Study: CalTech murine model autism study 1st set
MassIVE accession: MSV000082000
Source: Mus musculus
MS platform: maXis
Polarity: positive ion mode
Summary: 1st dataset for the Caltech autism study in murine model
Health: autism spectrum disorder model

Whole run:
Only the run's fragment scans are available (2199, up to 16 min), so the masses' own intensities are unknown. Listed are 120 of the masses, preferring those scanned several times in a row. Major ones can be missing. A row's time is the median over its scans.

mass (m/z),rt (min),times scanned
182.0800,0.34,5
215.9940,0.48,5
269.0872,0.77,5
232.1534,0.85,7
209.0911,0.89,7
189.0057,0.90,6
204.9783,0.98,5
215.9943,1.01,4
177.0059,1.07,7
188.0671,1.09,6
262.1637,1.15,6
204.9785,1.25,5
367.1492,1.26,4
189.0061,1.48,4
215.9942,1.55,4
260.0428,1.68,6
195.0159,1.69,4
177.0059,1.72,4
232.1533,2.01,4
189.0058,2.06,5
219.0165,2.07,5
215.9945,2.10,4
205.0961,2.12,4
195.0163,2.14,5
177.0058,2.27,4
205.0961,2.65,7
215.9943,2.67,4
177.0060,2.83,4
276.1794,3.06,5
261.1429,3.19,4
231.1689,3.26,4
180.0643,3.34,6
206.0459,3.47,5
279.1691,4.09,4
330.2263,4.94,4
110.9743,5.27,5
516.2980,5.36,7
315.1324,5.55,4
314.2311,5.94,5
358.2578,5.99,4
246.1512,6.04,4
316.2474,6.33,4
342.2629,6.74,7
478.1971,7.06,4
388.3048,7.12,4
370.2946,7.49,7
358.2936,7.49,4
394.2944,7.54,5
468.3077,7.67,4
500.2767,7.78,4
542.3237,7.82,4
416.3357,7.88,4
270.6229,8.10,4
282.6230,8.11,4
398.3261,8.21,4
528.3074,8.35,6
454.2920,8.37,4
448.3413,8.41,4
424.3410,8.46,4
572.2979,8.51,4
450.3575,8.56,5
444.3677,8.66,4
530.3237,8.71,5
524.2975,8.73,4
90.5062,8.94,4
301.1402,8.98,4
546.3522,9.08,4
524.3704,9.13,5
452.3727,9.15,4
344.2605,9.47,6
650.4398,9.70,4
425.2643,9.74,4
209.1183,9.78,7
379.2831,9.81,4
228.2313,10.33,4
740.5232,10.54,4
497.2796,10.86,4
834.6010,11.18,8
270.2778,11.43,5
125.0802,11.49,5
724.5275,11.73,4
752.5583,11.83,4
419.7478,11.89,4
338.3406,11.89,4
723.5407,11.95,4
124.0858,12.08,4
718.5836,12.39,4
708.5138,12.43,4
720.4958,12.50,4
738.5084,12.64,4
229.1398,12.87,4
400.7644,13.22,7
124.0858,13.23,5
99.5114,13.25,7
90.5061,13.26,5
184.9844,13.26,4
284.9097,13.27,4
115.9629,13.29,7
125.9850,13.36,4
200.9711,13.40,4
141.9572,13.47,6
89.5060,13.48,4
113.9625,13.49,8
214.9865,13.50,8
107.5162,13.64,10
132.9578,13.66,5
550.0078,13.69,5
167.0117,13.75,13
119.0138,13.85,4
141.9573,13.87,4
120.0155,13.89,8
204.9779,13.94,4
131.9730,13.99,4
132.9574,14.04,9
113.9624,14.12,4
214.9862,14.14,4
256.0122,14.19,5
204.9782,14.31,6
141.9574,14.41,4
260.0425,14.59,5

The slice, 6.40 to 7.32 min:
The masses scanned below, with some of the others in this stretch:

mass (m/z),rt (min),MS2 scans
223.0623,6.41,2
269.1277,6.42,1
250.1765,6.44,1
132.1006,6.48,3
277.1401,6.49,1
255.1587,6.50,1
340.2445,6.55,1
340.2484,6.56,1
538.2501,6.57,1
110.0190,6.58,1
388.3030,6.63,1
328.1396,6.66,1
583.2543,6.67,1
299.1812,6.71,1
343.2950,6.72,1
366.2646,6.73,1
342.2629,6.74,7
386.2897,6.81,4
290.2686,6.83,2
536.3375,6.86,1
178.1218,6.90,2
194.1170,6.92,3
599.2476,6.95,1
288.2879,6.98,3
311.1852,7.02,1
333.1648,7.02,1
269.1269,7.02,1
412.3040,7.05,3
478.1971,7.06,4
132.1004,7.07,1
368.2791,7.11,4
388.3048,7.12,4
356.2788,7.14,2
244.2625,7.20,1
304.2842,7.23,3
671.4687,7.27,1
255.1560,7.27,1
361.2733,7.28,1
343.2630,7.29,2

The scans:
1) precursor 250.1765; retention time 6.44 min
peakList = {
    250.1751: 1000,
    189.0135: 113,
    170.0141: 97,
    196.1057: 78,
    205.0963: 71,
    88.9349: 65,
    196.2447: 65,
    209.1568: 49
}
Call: Tentative composition C13H25NNaO2+. This ion alone may not settle the call.

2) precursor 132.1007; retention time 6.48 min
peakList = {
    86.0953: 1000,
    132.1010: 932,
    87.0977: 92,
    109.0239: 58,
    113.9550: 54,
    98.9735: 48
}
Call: [M+H]+ of C6H13NO2; a weak lead is Leucine, CC(C)CC(N)C(=O)O or something close to it. This scan alone may not settle the call.
Annotated peaks:
  132.1010: C6H14NO2+ precursor
  86.0953: C5H12N+ (CH2O2 lost)

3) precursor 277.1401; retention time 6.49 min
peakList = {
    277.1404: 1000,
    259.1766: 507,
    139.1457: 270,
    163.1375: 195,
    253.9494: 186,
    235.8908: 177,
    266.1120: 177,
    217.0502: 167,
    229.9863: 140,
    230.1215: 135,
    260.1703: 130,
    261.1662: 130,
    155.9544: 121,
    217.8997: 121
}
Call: Tentative composition C14H22NaO4+. This ion alone may not settle the call. Much of the strong signal is not assigned to this ion.

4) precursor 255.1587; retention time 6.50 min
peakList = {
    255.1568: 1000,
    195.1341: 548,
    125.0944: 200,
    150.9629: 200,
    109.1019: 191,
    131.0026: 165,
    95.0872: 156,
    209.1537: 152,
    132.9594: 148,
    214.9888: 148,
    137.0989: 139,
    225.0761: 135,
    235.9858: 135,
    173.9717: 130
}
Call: Tentative composition C14H23O4+. This scan alone may not settle the call. Much of the strong signal is not assigned to this ion.

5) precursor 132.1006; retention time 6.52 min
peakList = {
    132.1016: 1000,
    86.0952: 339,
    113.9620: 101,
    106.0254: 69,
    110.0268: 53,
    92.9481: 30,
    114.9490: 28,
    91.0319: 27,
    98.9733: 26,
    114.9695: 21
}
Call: Mass differences fit CH2O2 to 86.0952. Formula: undetermined. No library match.

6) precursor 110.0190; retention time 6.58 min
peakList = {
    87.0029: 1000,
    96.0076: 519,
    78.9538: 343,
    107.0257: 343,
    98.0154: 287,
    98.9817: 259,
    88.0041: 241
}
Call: Reads as inorganic or metal-containing ion. This scan alone may not settle the call.

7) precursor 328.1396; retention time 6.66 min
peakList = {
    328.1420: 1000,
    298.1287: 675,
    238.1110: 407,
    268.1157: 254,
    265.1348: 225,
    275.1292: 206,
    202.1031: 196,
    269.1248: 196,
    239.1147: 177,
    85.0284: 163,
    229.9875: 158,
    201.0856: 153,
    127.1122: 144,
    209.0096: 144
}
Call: Mass differences fit CH2O to 298.1287. Formula: undetermined. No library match.

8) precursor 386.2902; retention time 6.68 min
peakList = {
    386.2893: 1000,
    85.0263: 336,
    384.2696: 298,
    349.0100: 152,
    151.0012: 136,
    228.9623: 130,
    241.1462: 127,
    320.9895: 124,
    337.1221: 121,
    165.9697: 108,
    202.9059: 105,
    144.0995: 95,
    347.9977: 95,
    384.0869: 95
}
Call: Tentative composition C21H40NO5+. This scan alone may not settle the call. Much of the strong signal is not assigned to this ion.

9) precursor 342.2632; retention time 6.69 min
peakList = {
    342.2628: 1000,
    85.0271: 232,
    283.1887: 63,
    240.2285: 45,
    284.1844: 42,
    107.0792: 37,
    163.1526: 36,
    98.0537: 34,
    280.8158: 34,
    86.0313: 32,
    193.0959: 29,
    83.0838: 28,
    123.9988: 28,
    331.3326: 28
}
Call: Tentative composition C19H36NO4+.

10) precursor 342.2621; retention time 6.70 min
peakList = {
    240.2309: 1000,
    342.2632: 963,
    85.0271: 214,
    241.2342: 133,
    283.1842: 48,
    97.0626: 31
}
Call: The ion is C19H36NO4+. This scan alone may not settle the call.
Annotated peaks:
  342.2632: C19H36NO4+ precursor
  240.2309: C15H30NO+
  85.0271: C4H5O2+

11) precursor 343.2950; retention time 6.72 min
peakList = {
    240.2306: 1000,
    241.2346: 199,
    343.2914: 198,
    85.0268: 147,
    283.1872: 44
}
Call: The ion is C19H39N2O3+. Class: Carboxylic acids and derivatives. This scan alone may not settle the call.
Annotated peaks:
  343.2914: C19H39N2O3+ precursor
  240.2306: C15H30NO+

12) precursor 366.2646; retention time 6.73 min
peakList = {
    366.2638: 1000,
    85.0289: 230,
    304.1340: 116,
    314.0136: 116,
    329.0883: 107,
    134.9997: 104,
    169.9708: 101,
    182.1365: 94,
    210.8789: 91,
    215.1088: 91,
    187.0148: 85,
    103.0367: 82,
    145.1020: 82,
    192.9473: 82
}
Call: Tentative composition C21H36NO4+. This scan alone may not settle the call.

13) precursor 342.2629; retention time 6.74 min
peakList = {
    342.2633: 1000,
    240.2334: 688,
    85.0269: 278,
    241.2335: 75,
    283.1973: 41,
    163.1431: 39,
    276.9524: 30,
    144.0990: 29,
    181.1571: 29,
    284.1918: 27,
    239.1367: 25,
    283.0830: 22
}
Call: The ion is C19H36NO4+. This scan alone may not settle the call.

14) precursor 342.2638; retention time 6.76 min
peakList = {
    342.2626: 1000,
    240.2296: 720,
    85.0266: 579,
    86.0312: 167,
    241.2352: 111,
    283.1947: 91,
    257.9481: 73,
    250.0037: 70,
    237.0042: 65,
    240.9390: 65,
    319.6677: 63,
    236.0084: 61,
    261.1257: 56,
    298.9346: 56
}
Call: The ion is C19H36NO4+. This scan alone may not settle the call.

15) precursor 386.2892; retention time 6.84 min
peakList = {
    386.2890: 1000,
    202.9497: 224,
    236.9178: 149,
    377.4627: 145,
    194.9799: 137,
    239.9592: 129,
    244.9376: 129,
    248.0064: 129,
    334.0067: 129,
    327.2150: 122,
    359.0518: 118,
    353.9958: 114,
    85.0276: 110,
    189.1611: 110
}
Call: Tentative composition C21H40NO5+. This scan alone may not settle the call. Much of the strong signal is not assigned to this ion.

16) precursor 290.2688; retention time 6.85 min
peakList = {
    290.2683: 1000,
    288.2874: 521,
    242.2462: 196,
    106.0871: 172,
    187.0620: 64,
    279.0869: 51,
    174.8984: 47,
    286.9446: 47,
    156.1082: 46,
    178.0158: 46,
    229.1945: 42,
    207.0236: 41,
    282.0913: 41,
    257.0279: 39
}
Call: Tentative composition C16H36NO3+. This scan alone may not settle the call.

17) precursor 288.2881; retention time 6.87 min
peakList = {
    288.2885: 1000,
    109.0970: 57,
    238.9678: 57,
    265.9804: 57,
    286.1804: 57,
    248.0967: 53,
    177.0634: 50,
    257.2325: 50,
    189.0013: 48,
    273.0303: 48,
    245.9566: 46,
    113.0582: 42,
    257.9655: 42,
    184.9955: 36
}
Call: The ion is C17H38NO2+. This scan alone may not settle the call.

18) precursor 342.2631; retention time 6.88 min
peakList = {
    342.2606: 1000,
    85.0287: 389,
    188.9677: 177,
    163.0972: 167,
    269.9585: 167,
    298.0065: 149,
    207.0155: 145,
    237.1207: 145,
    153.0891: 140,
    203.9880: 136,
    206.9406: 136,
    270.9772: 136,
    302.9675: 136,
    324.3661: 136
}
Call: Tentative composition C19H36NO4+.

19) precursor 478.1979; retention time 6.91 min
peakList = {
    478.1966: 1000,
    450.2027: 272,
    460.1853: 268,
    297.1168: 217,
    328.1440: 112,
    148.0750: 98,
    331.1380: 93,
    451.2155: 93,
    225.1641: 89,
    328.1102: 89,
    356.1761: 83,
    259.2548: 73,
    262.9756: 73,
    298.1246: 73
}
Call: Tentative composition C26H28N3O6+. This scan alone may not settle the call.

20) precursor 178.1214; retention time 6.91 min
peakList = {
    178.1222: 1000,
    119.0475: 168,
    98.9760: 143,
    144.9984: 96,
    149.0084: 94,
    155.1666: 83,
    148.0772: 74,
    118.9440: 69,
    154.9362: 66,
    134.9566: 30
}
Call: Tentative composition C11H16NO+. This scan alone may not settle the call.

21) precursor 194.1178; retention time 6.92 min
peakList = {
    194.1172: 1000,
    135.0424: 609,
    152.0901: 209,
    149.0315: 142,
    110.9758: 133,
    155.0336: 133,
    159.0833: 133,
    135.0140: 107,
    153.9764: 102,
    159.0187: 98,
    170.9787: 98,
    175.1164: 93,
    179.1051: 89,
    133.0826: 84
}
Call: The ion is C11H16NO2+. This scan alone may not settle the call.

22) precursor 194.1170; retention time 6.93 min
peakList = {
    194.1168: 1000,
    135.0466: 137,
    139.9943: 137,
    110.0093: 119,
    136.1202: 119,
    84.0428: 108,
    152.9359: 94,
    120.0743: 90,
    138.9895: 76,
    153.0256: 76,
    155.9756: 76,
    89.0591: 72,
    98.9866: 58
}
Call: Tentative composition C11H16NO2+.

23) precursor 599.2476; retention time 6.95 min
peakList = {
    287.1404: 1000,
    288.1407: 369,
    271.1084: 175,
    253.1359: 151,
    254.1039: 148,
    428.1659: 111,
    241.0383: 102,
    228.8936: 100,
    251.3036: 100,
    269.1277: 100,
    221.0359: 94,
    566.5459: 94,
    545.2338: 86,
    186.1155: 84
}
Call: Tentative composition C33H35N4O7+. Class: Tetrapyrroles and derivatives.
Possible structures for C33H34N4O7 [M+H]+ (probability):
  C=CC1=C(C)C(=Cc2[nH]c(C(=O)c3[nH]c(C=C4NC(=O)C(C)=C4C=C)c(C)c3CCC(=O)O)c(CCC(=O)O)c2C)NC1=O (0.10)
  something else (0.90)
Annotated peaks:
  428.1659: C21H24N4O6+•
  288.1407: C11H20N4O5+•
  287.1404: C21H19O+
  271.1084: C18H13N3+•
  269.1277: C16H17N2O2+
  254.1039: C15H14N2O2+•

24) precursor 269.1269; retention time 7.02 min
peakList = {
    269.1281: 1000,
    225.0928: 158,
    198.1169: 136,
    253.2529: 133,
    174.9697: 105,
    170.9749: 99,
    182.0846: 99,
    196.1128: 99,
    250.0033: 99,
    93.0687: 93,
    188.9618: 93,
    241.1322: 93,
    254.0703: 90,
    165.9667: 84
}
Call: Tentative composition C16H17N2O2+. This scan alone may not settle the call.

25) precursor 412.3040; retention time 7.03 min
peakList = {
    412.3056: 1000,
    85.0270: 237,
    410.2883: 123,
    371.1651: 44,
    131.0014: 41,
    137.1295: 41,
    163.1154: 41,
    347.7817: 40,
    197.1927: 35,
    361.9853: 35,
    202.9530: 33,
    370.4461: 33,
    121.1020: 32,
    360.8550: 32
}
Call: Tentative composition C23H42NO5+.

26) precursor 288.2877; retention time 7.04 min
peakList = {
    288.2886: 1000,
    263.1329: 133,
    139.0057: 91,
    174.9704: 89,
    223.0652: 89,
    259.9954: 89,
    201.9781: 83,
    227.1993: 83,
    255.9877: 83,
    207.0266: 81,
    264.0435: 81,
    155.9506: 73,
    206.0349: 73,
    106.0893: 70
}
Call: Tentative composition C17H38NO2+. This scan alone may not settle the call.

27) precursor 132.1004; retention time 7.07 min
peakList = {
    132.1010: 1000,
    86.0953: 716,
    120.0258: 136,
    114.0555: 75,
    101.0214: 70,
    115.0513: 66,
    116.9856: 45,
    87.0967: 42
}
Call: Mass differences fit CH2O2 to 86.0953. Formula: undetermined. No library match.

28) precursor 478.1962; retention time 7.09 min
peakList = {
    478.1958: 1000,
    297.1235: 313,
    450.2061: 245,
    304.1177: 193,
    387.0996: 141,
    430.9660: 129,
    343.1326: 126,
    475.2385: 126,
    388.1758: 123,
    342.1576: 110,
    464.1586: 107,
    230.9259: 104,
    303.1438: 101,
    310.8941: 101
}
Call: Tentative composition C26H28N3O6+. This scan alone may not settle the call.

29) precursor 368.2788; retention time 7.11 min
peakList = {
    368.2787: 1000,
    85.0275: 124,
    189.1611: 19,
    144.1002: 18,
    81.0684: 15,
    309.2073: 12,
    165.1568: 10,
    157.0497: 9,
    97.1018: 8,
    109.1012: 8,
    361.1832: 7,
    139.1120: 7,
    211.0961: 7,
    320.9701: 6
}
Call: The ion is C21H38NO4+. This scan alone may not settle the call.
Annotated peaks:
  368.2787: C21H38NO4+ precursor
  211.0961: C11H15O4+
  144.1002: C7H14NO2+
  139.1120: C9H15O+
  109.1012: C8H13+
  85.0275: C4H5O2+

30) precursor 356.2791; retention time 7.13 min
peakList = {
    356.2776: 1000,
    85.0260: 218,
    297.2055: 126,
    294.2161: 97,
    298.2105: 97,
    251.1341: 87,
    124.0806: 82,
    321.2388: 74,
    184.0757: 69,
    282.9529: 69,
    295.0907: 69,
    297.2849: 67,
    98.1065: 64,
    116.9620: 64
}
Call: Mass differences fit C3H9N to 297.2055. Formula: undetermined. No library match.

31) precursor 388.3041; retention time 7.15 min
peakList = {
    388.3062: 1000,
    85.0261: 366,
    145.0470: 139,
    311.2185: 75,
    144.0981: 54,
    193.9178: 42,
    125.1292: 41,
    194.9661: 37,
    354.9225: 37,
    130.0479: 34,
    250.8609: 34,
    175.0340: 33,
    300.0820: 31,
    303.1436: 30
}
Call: Formula: undetermined. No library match.

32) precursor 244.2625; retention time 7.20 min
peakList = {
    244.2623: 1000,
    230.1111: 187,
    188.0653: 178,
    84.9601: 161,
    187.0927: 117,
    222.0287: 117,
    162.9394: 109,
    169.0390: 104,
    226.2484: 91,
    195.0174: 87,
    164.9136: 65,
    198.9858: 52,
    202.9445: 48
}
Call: Tentative composition C15H34NO+.

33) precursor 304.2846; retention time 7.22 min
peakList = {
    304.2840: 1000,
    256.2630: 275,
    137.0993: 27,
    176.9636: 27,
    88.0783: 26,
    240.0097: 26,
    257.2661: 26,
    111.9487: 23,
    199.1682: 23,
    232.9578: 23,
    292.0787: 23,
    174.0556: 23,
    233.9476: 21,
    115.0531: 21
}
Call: Tentative composition C17H38NO3+. This scan alone may not settle the call.
Annotated peaks:
  304.2840: C17H38NO3+ precursor
  256.2630: C16H34NO+ (CH4O2 lost)

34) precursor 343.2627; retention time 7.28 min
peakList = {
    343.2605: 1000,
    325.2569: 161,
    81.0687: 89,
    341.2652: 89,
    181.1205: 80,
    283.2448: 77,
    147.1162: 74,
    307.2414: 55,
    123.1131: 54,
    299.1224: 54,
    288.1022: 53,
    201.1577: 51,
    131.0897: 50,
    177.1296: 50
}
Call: Tentative composition C23H35O2+.

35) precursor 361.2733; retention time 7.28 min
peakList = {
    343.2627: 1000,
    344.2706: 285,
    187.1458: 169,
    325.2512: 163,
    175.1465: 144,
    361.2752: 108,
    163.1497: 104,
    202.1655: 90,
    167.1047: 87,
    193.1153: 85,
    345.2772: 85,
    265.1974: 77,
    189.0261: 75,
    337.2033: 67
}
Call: C23H37O3+; most likely C23H36O3 as [M+H]+. No structure assigned.
Possible structures for C23H36O3 [M+H]+ (probability):
  CC(CC(=O)O)C1CCC2C3CC=C4CC(O)CCC4(C)C3CCC12C (0.15)
  something else (0.85)
Annotated peaks:
  361.2752: C23H37O3+ precursor
  344.2706: C23H36O2+•
  343.2627: C23H35O2+ (H2O lost)
  325.2512: C23H33O+ (2 H2O lost)
  175.1465: C13H19+
  167.1047: C10H15O2+

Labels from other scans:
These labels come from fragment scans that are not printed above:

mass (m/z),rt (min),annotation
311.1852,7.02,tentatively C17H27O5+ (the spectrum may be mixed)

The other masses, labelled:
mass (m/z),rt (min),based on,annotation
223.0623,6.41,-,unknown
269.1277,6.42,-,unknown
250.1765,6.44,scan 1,tentatively C13H25NNaO2+
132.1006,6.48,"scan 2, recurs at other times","tentatively Leucine or an isomer, C6H13NO2 [M+H]+ (perhaps background, or a peak's tail)"
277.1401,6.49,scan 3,tentatively C14H22NaO4+ (the spectrum may be mixed)
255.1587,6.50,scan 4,tentatively C14H23O4+ (the spectrum may be mixed)
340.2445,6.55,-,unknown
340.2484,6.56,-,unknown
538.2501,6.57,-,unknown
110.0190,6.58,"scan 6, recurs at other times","probably an inorganic or metal-containing ion (perhaps background, or a peak's tail)"
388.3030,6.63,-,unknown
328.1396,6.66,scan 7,unknown
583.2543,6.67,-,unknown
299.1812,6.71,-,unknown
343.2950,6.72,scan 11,probably C19H39N2O3+
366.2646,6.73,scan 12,tentatively C21H36NO4+
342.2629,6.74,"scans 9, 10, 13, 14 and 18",tentatively C19H36NO4+
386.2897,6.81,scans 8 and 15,tentatively C21H40NO5+ (the spectrum may be mixed)
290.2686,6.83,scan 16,tentatively C16H36NO3+
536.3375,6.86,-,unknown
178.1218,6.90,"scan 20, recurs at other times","tentatively C11H16NO+ (perhaps background, or a peak's tail)"
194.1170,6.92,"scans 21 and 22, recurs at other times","probably C11H16NO2+ (perhaps background, or a peak's tail)"
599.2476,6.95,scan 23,tentatively C33H35N4O7+
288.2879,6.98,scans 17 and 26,probably C17H38NO2+
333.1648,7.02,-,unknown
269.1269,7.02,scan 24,tentatively C16H17N2O2+
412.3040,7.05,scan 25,tentatively C23H42NO5+
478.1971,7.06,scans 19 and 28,tentatively C26H28N3O6+
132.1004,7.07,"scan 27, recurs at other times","unknown (perhaps background, or a peak's tail)"
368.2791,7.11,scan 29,probably C21H38NO4+
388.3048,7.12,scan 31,unknown
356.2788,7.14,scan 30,unknown
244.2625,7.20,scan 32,tentatively C15H34NO+
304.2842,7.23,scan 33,tentatively C17H38NO3+
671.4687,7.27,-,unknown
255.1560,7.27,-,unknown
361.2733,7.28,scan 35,probably C23H36O3 [M+H]+
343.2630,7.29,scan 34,tentatively C23H35O2+